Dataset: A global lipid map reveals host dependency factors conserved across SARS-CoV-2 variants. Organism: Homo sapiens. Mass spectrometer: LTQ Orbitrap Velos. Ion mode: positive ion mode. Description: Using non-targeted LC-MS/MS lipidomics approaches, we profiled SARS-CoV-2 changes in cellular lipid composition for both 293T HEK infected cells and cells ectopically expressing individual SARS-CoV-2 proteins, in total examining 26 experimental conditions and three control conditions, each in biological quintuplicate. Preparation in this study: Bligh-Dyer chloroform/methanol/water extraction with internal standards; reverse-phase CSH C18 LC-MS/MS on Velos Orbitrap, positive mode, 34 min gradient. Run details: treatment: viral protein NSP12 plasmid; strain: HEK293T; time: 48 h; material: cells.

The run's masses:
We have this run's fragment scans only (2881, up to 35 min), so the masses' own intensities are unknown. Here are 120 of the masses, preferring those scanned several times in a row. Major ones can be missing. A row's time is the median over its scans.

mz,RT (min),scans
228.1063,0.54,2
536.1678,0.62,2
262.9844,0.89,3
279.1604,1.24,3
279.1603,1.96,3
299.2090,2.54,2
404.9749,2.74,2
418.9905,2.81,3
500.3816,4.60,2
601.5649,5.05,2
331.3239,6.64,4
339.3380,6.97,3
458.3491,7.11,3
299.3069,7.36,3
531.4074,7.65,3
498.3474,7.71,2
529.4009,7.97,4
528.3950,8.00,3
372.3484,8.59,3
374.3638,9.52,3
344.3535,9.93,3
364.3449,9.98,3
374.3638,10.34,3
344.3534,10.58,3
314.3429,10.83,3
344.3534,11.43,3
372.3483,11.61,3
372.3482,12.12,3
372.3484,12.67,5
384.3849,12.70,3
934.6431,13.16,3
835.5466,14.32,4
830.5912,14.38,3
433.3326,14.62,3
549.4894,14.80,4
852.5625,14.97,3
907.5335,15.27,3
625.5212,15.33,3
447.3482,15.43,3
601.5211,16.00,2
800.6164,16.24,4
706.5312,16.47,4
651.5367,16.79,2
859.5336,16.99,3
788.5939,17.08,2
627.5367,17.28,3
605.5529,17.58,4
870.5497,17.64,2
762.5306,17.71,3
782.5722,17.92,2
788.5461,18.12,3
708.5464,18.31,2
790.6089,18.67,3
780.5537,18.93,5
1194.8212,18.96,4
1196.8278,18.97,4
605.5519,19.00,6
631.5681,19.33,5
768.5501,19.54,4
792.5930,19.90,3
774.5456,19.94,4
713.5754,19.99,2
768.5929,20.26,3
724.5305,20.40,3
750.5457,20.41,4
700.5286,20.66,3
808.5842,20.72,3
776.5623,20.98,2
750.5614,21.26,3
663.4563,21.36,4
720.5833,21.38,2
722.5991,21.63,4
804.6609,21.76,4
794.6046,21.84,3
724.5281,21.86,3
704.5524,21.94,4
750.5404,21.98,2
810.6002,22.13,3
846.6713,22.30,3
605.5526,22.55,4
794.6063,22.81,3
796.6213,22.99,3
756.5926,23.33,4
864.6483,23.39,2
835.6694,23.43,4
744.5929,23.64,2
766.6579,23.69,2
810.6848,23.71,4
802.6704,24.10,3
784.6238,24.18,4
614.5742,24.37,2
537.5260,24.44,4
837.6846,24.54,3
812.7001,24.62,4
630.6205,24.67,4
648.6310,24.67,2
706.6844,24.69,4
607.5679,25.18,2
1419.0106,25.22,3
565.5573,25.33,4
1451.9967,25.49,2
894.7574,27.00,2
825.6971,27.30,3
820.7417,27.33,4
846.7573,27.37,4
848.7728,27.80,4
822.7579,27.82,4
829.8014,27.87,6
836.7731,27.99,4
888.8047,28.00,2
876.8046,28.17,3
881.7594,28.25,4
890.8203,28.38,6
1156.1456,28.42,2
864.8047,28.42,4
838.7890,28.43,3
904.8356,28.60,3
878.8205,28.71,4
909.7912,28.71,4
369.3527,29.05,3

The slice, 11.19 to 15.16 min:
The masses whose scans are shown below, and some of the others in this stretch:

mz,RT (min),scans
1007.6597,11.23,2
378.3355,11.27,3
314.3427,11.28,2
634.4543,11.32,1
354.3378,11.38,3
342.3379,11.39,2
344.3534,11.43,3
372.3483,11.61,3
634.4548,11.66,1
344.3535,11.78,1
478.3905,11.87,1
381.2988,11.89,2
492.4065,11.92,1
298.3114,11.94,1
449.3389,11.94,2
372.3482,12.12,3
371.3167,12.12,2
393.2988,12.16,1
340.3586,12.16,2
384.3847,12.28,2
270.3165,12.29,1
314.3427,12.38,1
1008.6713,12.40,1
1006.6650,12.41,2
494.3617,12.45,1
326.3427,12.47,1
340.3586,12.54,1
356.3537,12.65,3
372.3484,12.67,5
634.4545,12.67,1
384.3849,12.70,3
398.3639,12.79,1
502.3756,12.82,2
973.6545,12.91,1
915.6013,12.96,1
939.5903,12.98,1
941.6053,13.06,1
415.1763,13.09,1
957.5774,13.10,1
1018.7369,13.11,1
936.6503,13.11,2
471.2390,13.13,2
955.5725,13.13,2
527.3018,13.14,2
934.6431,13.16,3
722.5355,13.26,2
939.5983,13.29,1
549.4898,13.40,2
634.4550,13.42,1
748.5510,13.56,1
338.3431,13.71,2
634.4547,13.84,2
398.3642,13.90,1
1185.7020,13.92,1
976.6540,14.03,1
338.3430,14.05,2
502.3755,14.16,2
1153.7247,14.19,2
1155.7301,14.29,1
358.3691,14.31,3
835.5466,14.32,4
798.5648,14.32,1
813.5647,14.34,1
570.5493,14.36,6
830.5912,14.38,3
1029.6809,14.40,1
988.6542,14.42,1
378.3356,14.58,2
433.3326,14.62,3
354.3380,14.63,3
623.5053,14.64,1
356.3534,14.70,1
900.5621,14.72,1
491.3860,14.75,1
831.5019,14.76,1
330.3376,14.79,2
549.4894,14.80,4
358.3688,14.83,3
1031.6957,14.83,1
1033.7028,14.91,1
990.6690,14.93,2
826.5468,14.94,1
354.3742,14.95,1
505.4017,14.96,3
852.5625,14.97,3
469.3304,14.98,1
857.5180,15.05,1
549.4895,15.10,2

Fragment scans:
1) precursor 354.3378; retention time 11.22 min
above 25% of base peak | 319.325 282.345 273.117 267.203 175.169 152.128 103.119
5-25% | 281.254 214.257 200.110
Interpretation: Ion formula probably C22H44NO2+. Much of the strong signal is not assigned to this ion.

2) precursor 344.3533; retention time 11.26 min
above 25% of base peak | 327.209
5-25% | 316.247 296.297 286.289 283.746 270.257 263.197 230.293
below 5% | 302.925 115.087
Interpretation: Ion formula probably C21H46NO2+. Much of the strong signal is not assigned to this ion.

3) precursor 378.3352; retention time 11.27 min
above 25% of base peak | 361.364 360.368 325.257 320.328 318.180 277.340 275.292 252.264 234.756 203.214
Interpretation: Ion formula probably C22H45NNaO2+. This ion alone may not settle the call. Much of the strong signal is not assigned to this ion.

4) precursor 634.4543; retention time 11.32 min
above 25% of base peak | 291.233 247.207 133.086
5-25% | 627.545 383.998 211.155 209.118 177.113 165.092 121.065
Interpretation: [M+NH4]+ of C33H60O10: Nonoxynol-9, CCCCCCCCCc1ccc(OCCOCCOCCOCCOCCOCCOCCOCCOCCO)cc1, or an isomer much like it. Confidence 0.95. Class: Phenol ethers.
Ranked candidates for C33H60O10 [M+NH4]+: Nonoxynol-9, CCCCCCCCCc1ccc(OCCOCCOCCOCCOCCOCCOCCOCCOCCO)cc1, p=32%; CCC(C)CC(C)(CC)c1ccc(OCCOCCOCCOCCOCCOCCOCCOCCOCCO)cc1, p=6%; CCC(C)CCC(CC)c1ccc(OCCOCCOCCOCCOCCOCCOCCOCCOCCO)cc1, p=5%; CCCCCCC(C)(C)c1ccc(OCCOCCOCCOCCOCCOCCOCCOCCOCCO)cc1, p=4%; something else, p=53%
Fragment ions: 121.065: C8H9O+; 133.086: C6H13O3+; 165.092: C10H13O2+; 177.113: C8H17O4+; 209.118: C12H17O3+; 247.207: C17H27O+; 291.233: C19H31O2+

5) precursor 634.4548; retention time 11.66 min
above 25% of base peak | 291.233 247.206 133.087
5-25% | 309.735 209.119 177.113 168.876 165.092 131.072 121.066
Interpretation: [M+NH4]+ of C33H60O10: Nonoxynol-9, CCCCCCCCCc1ccc(OCCOCCOCCOCCOCCOCCOCCOCCOCCO)cc1, or an isomer much like it. Confidence 0.97. Class: Phenol ethers.
Ranked candidates for C33H60O10 [M+NH4]+: Nonoxynol-9, CCCCCCCCCc1ccc(OCCOCCOCCOCCOCCOCCOCCOCCOCCO)cc1, p=32%; CCC(C)CC(C)(CC)c1ccc(OCCOCCOCCOCCOCCOCCOCCOCCOCCO)cc1, p=6%; CCC(C)CCC(CC)c1ccc(OCCOCCOCCOCCOCCOCCOCCOCCOCCO)cc1, p=5%; CCCCCCC(C)(C)c1ccc(OCCOCCOCCOCCOCCOCCOCCOCCOCCO)cc1, p=4%; something else, p=53%
Fragment ions: 121.066: C8H9O+; 131.072: C6H11O3+; 133.087: C6H13O3+; 165.092: C10H13O2+; 177.113: C8H17O4+; 209.119: C12H17O3+; 247.206: C17H27O+; 291.233: C19H31O2+

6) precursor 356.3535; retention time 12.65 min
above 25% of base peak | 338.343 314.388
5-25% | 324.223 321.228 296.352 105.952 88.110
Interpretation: The ion is C22H46NO2+. Confidence 0.98.
Fragment ions: 338.343: C22H44NO+ (loss of H2O)

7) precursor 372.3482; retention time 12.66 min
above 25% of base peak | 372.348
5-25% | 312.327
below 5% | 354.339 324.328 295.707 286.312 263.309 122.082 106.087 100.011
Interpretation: The ion is C22H46NO3+. Confidence 1.00.
Ranked candidates for C22H45NO3 [M+H]+: N,N-bis(2-hydroxyethyl)octadec-9-en-1-amine oxide, CCCCCCCCC=CCCCCCCCC[N+]([O-])(CCO)CCO, p=24%; something else, p=76%
Fragment ions: 106.087: C4H12NO2+; 122.082: C4H12NO3+; 286.312: C18H40NO+ (loss of C4H6O2); 312.327: C20H42NO+ (loss of C2H4O2); 324.328: C21H42NO+ (loss of CH4O2); 354.339: C22H44NO2+ (loss of H2O); 372.348: C22H46NO3+ (precursor)

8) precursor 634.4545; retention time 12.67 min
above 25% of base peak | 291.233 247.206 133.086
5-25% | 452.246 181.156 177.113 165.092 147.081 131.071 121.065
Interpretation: [M+NH4]+ of C33H60O10: Nonoxynol-9, CCCCCCCCCc1ccc(OCCOCCOCCOCCOCCOCCOCCOCCOCCO)cc1, or an isomer much like it. Confidence 0.97. Class: Phenol ethers.
Ranked candidates for C33H60O10 [M+NH4]+: Nonoxynol-9, CCCCCCCCCc1ccc(OCCOCCOCCOCCOCCOCCOCCOCCOCCO)cc1, p=32%; CCC(C)CC(C)(CC)c1ccc(OCCOCCOCCOCCOCCOCCOCCOCCOCCO)cc1, p=6%; CCC(C)CCC(CC)c1ccc(OCCOCCOCCOCCOCCOCCOCCOCCOCCO)cc1, p=5%; CCCCCCC(C)(C)c1ccc(OCCOCCOCCOCCOCCOCCOCCOCCOCCO)cc1, p=4%; something else, p=53%
Fragment ions: 121.065: C8H9O+; 131.071: C6H11O3+; 133.086: C6H13O3+; 147.081: C10H11O+; 165.092: C10H13O2+; 177.113: C8H17O4+; 247.206: C17H27O+; 291.233: C19H31O2+

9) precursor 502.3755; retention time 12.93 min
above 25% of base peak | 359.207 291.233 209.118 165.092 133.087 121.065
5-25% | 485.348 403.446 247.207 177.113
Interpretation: The ion is C27H52NO7+. Confidence 1.00.
Fragment ions: 121.065: C8H9O+; 165.092: C10H13O2+; 209.118: C12H17O3+; 247.207: C17H27O+; 359.207: C18H31O7+ (loss of C9H21N); 485.348: C27H49O7+ (loss of NH3)

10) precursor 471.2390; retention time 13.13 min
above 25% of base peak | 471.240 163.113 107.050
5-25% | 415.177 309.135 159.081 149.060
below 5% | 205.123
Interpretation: The ion is C27H35O7+. Confidence 0.97.
Fragment ions: 107.050: C7H7O+; 149.060: C9H9O2+; 159.081: C11H11O+; 163.113: C11H15O+; 205.123: C13H17O2+; 309.135: C16H21O6+ (loss of C11H14O); 415.177: C23H27O7+ (loss of C4H8); 471.240: C27H35O7+ (precursor)

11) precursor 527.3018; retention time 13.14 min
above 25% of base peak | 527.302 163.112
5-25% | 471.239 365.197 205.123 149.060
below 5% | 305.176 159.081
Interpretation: Ion formula probably C31H43O7+. Confidence 0.90.
Fragment ions: 149.060: C9H9O2+; 159.081: C11H11O+; 163.112: C11H15O+; 205.123: C13H17O2+; 305.176: C18H25O4+; 365.197: C20H29O6+ (loss of C11H14O); 471.239: C27H35O7+ (loss of C4H8); 527.302: C31H43O7+ (precursor)

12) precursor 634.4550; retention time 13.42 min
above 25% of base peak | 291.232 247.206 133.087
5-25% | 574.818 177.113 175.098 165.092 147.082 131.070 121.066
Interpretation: [M+NH4]+ of C33H60O10: Nonoxynol-9, CCCCCCCCCc1ccc(OCCOCCOCCOCCOCCOCCOCCOCCOCCO)cc1, or an isomer much like it. Confidence 0.98.
Ranked candidates for C33H60O10 [M+NH4]+: Nonoxynol-9, CCCCCCCCCc1ccc(OCCOCCOCCOCCOCCOCCOCCOCCOCCO)cc1, p=32%; CCC(C)CC(C)(CC)c1ccc(OCCOCCOCCOCCOCCOCCOCCOCCOCCO)cc1, p=6%; CCC(C)CCC(CC)c1ccc(OCCOCCOCCOCCOCCOCCOCCOCCOCCO)cc1, p=5%; CCCCCCC(C)(C)c1ccc(OCCOCCOCCOCCOCCOCCOCCOCCOCCO)cc1, p=4%; something else, p=53%
Fragment ions: 121.066: C8H9O+; 131.070: C6H11O3+; 133.087: C6H13O3+; 147.082: C10H11O+; 165.092: C10H13O2+; 175.098: C8H15O4+; 177.113: C8H17O4+; 247.206: C17H27O+; 291.232: C19H31O2+

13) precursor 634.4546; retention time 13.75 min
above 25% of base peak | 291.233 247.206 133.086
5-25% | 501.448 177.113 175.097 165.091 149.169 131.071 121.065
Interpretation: [M+NH4]+ of C33H60O10: Nonoxynol-9, CCCCCCCCCc1ccc(OCCOCCOCCOCCOCCOCCOCCOCCOCCO)cc1, or an isomer much like it. Confidence 0.98.
Ranked candidates for C33H60O10 [M+NH4]+: Nonoxynol-9, CCCCCCCCCc1ccc(OCCOCCOCCOCCOCCOCCOCCOCCOCCO)cc1, p=32%; CCC(C)CC(C)(CC)c1ccc(OCCOCCOCCOCCOCCOCCOCCOCCOCCO)cc1, p=6%; CCC(C)CCC(CC)c1ccc(OCCOCCOCCOCCOCCOCCOCCOCCOCCO)cc1, p=5%; CCCCCCC(C)(C)c1ccc(OCCOCCOCCOCCOCCOCCOCCOCCOCCO)cc1, p=4%; something else, p=53%
Fragment ions: 121.065: C8H9O+; 131.071: C6H11O3+; 133.086: C6H13O3+; 165.091: C10H13O2+; 175.097: C8H15O4+; 177.113: C8H17O4+; 247.206: C17H27O+; 291.233: C19H31O2+

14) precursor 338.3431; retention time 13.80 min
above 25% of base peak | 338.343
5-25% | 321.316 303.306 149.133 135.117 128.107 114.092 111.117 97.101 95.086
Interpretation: FA 22:1 amide, C22H43NO, [M+H]+ (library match).
Fragment ions: 97.101: C7H13+; 111.117: C8H15+; 114.092: C6H12NO+; 128.107: C7H14NO+; 135.117: C10H15+; 149.133: C11H17+; 303.306: C22H39+ (loss of H2O + NH3); 321.316: C22H41O+ (loss of NH3); 338.343: C22H44NO+ (precursor)

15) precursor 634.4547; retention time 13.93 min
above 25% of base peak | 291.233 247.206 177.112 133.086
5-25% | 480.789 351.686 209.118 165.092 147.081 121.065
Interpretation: [M+NH4]+ of C33H60O10: Nonoxynol-9, CCCCCCCCCc1ccc(OCCOCCOCCOCCOCCOCCOCCOCCOCCO)cc1, or an isomer much like it. Confidence 0.96.
Ranked candidates for C33H60O10 [M+NH4]+: Nonoxynol-9, CCCCCCCCCc1ccc(OCCOCCOCCOCCOCCOCCOCCOCCOCCO)cc1, p=32%; CCC(C)CC(C)(CC)c1ccc(OCCOCCOCCOCCOCCOCCOCCOCCOCCO)cc1, p=6%; CCC(C)CCC(CC)c1ccc(OCCOCCOCCOCCOCCOCCOCCOCCOCCO)cc1, p=5%; CCCCCCC(C)(C)c1ccc(OCCOCCOCCOCCOCCOCCOCCOCCOCCO)cc1, p=4%; something else, p=53%
Fragment ions: 121.065: C8H9O+; 133.086: C6H13O3+; 147.081: C10H11O+; 165.092: C10H13O2+; 177.112: C8H17O4+; 209.118: C12H17O3+; 247.206: C17H27O+; 291.233: C19H31O2+

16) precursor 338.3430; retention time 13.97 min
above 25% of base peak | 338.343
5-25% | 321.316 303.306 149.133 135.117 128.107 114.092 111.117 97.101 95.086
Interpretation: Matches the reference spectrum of FA 22:1 amide: C22H43NO, ion [M+H]+.
Fragment ions: 97.101: C7H13+; 111.117: C8H15+; 114.092: C6H12NO+; 128.107: C7H14NO+; 135.117: C10H15+; 149.133: C11H17+; 303.306: C22H39+ (loss of H2O + NH3); 321.316: C22H41O+ (loss of NH3); 338.343: C22H44NO+ (precursor)

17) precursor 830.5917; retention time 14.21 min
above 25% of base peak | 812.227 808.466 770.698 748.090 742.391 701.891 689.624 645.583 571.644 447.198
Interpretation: Fragments are those of a phosphatidylserine. Mass fits PS 39:2, C45H84NO10P, as [M+H]+. Only the total of carbons and double bonds is known.
Fragment ions: 645.583: C42H77O4+ (loss of C3H8NO6P)

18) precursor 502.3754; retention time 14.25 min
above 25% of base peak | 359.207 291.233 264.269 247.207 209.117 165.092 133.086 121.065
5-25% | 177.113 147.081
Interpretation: The ion is C27H52NO7+. Confidence 1.00.
Fragment ions: 121.065: C8H9O+; 147.081: C10H11O+; 165.092: C10H13O2+; 209.117: C12H17O3+; 247.207: C17H27O+; 264.269: C18H34N+; 359.207: C18H31O7+ (loss of C9H21N)

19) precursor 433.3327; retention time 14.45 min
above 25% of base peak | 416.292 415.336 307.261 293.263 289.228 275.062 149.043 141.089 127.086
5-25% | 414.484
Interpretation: Ion formula probably C27H45O4+. This scan alone may not settle the call. Much of the strong signal is not assigned to this ion.

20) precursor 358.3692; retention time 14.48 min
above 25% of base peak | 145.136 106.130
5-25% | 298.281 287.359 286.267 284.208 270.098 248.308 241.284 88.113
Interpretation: Ion formula probably C22H48NO2+. Much of the strong signal is not assigned to this ion.

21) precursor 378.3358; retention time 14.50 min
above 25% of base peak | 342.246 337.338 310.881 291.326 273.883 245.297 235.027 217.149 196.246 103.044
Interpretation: The ion is C22H45NNaO2+. This ion alone may not settle the call. Much of the strong signal is not assigned to this ion.

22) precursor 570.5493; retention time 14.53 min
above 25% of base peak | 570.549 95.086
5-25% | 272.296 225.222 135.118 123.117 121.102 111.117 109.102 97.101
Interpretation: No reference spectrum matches. Formula candidates: C35H72NO4+, score 0.45. Low-mass fragments fit 135.118 C10H15+, 121.102 C9H13+, 111.117 C8H15+, 109.102 C8H13+, 97.101 C7H13+, 95.086 C7H11+.

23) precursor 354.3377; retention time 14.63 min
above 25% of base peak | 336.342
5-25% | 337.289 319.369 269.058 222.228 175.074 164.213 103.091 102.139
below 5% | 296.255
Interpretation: Ion formula probably C22H44NO2+. Much of the strong signal is not assigned to this ion.

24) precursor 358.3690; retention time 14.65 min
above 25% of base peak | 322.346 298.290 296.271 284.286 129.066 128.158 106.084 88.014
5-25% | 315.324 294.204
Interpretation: Ion formula probably C22H48NO2+.

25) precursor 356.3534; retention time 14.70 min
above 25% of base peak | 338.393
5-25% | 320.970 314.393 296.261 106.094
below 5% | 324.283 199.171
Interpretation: The ion is C22H46NO2+. This scan alone may not settle the call. Much of the strong signal is not assigned to this ion.

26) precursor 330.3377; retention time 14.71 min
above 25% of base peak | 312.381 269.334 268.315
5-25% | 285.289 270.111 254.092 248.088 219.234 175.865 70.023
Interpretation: Ion formula probably C20H44NO2+. This scan alone may not settle the call. Much of the strong signal is not assigned to this ion.

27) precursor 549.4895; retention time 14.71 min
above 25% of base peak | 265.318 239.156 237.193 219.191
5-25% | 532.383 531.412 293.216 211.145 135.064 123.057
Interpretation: The ion is C35H65O4+. This scan alone may not settle the call. Much of the strong signal is not assigned to this ion.

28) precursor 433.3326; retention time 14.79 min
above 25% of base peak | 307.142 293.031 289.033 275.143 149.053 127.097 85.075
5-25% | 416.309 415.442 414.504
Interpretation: Ion formula probably C27H45O4+. This scan alone may not settle the call. Much of the strong signal is not assigned to this ion.

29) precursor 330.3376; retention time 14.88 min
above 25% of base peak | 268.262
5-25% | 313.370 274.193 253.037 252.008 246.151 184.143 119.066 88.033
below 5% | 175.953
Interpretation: Ion formula probably C20H44NO2+.

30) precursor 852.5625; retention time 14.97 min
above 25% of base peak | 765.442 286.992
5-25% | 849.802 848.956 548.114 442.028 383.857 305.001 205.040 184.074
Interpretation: Ion formula probably C43H83NO13P+. This ion alone may not settle the call. Confidence 0.75.
Fragment ions: 184.074: C5H15NO4P+; 286.992: C9H5NO10+•

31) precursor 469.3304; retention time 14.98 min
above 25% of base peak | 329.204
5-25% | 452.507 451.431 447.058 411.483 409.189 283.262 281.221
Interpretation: Ion formula probably C28H46NaO4+. This ion alone may not settle the call. Much of the strong signal is not assigned to this ion.

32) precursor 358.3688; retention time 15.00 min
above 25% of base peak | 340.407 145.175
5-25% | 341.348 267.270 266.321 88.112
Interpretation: Ion formula probably C22H48NO2+. Much of the strong signal is not assigned to this ion.

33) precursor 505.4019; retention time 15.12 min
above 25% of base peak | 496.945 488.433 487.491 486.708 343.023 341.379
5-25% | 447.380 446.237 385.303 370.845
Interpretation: Ion formula probably C30H53N2O4+. This scan alone may not settle the call. Much of the strong signal is not assigned to this ion.

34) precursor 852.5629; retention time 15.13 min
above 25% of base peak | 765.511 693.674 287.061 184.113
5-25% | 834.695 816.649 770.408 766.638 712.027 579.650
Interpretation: Ion formula probably C43H83NO13P+. This ion alone may not settle the call.

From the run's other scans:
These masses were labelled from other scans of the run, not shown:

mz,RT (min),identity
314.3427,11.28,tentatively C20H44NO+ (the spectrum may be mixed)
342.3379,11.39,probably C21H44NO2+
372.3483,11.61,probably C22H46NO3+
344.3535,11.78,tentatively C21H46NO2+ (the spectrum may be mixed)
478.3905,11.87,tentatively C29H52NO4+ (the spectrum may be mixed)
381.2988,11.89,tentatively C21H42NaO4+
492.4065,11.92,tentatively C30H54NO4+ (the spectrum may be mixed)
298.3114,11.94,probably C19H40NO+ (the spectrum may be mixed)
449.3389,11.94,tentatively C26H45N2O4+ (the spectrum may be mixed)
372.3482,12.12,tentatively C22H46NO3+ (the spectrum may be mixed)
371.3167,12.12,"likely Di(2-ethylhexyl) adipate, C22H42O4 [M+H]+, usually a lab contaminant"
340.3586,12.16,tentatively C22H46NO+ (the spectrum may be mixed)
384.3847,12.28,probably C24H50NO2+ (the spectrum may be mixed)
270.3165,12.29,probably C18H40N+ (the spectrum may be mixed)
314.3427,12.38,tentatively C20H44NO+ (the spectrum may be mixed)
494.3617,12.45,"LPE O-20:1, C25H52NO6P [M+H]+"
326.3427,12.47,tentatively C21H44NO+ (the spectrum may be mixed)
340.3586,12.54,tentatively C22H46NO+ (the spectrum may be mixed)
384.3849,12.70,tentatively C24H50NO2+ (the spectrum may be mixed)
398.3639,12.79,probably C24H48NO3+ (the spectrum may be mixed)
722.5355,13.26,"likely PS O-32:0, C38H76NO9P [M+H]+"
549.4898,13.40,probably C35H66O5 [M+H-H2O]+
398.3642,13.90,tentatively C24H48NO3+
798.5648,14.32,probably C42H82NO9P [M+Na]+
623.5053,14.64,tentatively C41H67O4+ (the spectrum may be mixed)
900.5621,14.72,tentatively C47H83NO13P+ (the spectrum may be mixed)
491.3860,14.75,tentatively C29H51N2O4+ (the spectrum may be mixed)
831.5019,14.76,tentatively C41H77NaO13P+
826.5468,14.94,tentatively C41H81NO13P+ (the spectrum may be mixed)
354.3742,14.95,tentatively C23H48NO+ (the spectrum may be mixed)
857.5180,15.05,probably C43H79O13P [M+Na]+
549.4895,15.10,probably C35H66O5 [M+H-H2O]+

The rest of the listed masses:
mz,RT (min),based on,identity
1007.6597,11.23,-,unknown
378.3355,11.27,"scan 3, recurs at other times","tentatively C22H45NNaO2+ (the spectrum may be mixed) (perhaps background, or a peak's tail)"
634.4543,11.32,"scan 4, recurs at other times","Nonoxynol-9 or an isomer, C33H60O10 [M+NH4]+, usually a lab contaminant (perhaps background, or a peak's tail)"
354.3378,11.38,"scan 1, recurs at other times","tentatively C22H44NO2+ (the spectrum may be mixed) (perhaps background, or a peak's tail)"
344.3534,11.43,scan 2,tentatively C21H46NO2+ (the spectrum may be mixed)
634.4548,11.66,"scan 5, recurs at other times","Nonoxynol-9 or an isomer, C33H60O10 [M+NH4]+, usually a lab contaminant (perhaps background, or a peak's tail)"
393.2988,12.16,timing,"probably [M+Na]+ of the molecule that gives 371.3167 (likely Di(2-ethylhexyl) adipate), usually a lab contaminant"
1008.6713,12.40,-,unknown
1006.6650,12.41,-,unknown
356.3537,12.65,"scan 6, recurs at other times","C22H46NO2+ (perhaps background, or a peak's tail)"
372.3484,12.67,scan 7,C22H46NO3+
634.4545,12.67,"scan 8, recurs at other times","Nonoxynol-9 or an isomer, C33H60O10 [M+NH4]+, usually a lab contaminant (perhaps background, or a peak's tail)"
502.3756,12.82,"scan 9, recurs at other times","C27H52NO7+ (perhaps background, or a peak's tail)"
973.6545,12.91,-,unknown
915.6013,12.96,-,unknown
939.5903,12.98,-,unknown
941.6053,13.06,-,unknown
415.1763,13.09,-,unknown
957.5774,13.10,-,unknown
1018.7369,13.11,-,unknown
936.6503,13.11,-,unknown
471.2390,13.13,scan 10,C27H35O7+
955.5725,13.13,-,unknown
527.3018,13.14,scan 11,tentatively C31H43O7+
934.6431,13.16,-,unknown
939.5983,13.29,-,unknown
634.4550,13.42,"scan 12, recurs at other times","Nonoxynol-9 or an isomer, C33H60O10 [M+NH4]+, usually a lab contaminant (perhaps background, or a peak's tail)"
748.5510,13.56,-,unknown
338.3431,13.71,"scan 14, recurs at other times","putatively FA 22:1 amide, C22H43NO [M+H]+, usually a lab contaminant (perhaps background, or a peak's tail)"
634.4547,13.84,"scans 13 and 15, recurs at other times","Nonoxynol-9 or an isomer, C33H60O10 [M+NH4]+, usually a lab contaminant (perhaps background, or a peak's tail)"
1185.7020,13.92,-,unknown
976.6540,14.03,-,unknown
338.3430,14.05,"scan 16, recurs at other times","putatively FA 22:1 amide, C22H43NO [M+H]+, usually a lab contaminant (perhaps background, or a peak's tail)"
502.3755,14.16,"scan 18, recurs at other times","C27H52NO7+ (perhaps background, or a peak's tail)"
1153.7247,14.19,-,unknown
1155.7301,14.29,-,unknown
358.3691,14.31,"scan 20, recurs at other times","tentatively C22H48NO2+ (the spectrum may be mixed) (perhaps background, or a peak's tail)"
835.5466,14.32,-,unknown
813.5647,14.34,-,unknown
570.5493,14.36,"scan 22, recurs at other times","unknown (perhaps background, or a peak's tail)"
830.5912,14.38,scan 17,"PS 39:2, C45H84NO10P [M+H]+"
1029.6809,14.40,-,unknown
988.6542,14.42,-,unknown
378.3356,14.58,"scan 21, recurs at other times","probably C22H45NNaO2+ (the spectrum may be mixed) (perhaps background, or a peak's tail)"
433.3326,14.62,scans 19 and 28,tentatively C27H45O4+ (the spectrum may be mixed)
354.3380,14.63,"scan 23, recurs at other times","tentatively C22H44NO2+ (the spectrum may be mixed) (perhaps background, or a peak's tail)"
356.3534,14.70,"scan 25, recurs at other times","probably C22H46NO2+ (the spectrum may be mixed) (perhaps background, or a peak's tail)"
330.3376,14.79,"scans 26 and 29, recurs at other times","tentatively C20H44NO2+ (the spectrum may be mixed) (perhaps background, or a peak's tail)"
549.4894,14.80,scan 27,probably C35H65O4+ (the spectrum may be mixed)
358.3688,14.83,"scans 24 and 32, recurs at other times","tentatively C22H48NO2+ (perhaps background, or a peak's tail)"
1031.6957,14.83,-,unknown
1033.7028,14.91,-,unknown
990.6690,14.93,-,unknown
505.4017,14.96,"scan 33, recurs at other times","tentatively C30H53N2O4+ (the spectrum may be mixed) (perhaps background, or a peak's tail)"
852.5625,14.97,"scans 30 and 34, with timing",probably [M+NH4]+ of the molecule that gives 857.5180 (C43H79O13P)
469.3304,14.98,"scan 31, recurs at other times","tentatively C28H46NaO4+ (the spectrum may be mixed) (perhaps background, or a peak's tail)"

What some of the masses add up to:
- At 12.12 min, 2 masses probably come from one molecule, likely Di(2-ethylhexyl) adipate (C22H42O4), usually a lab contaminant: 371.3167 [M+H]+ and 393.2988 [M+Na]+.
- At 15.05 min, 2 masses probably come from one molecule, C43H79O13P: 857.5180 [M+Na]+ and 852.5625 [M+NH4]+.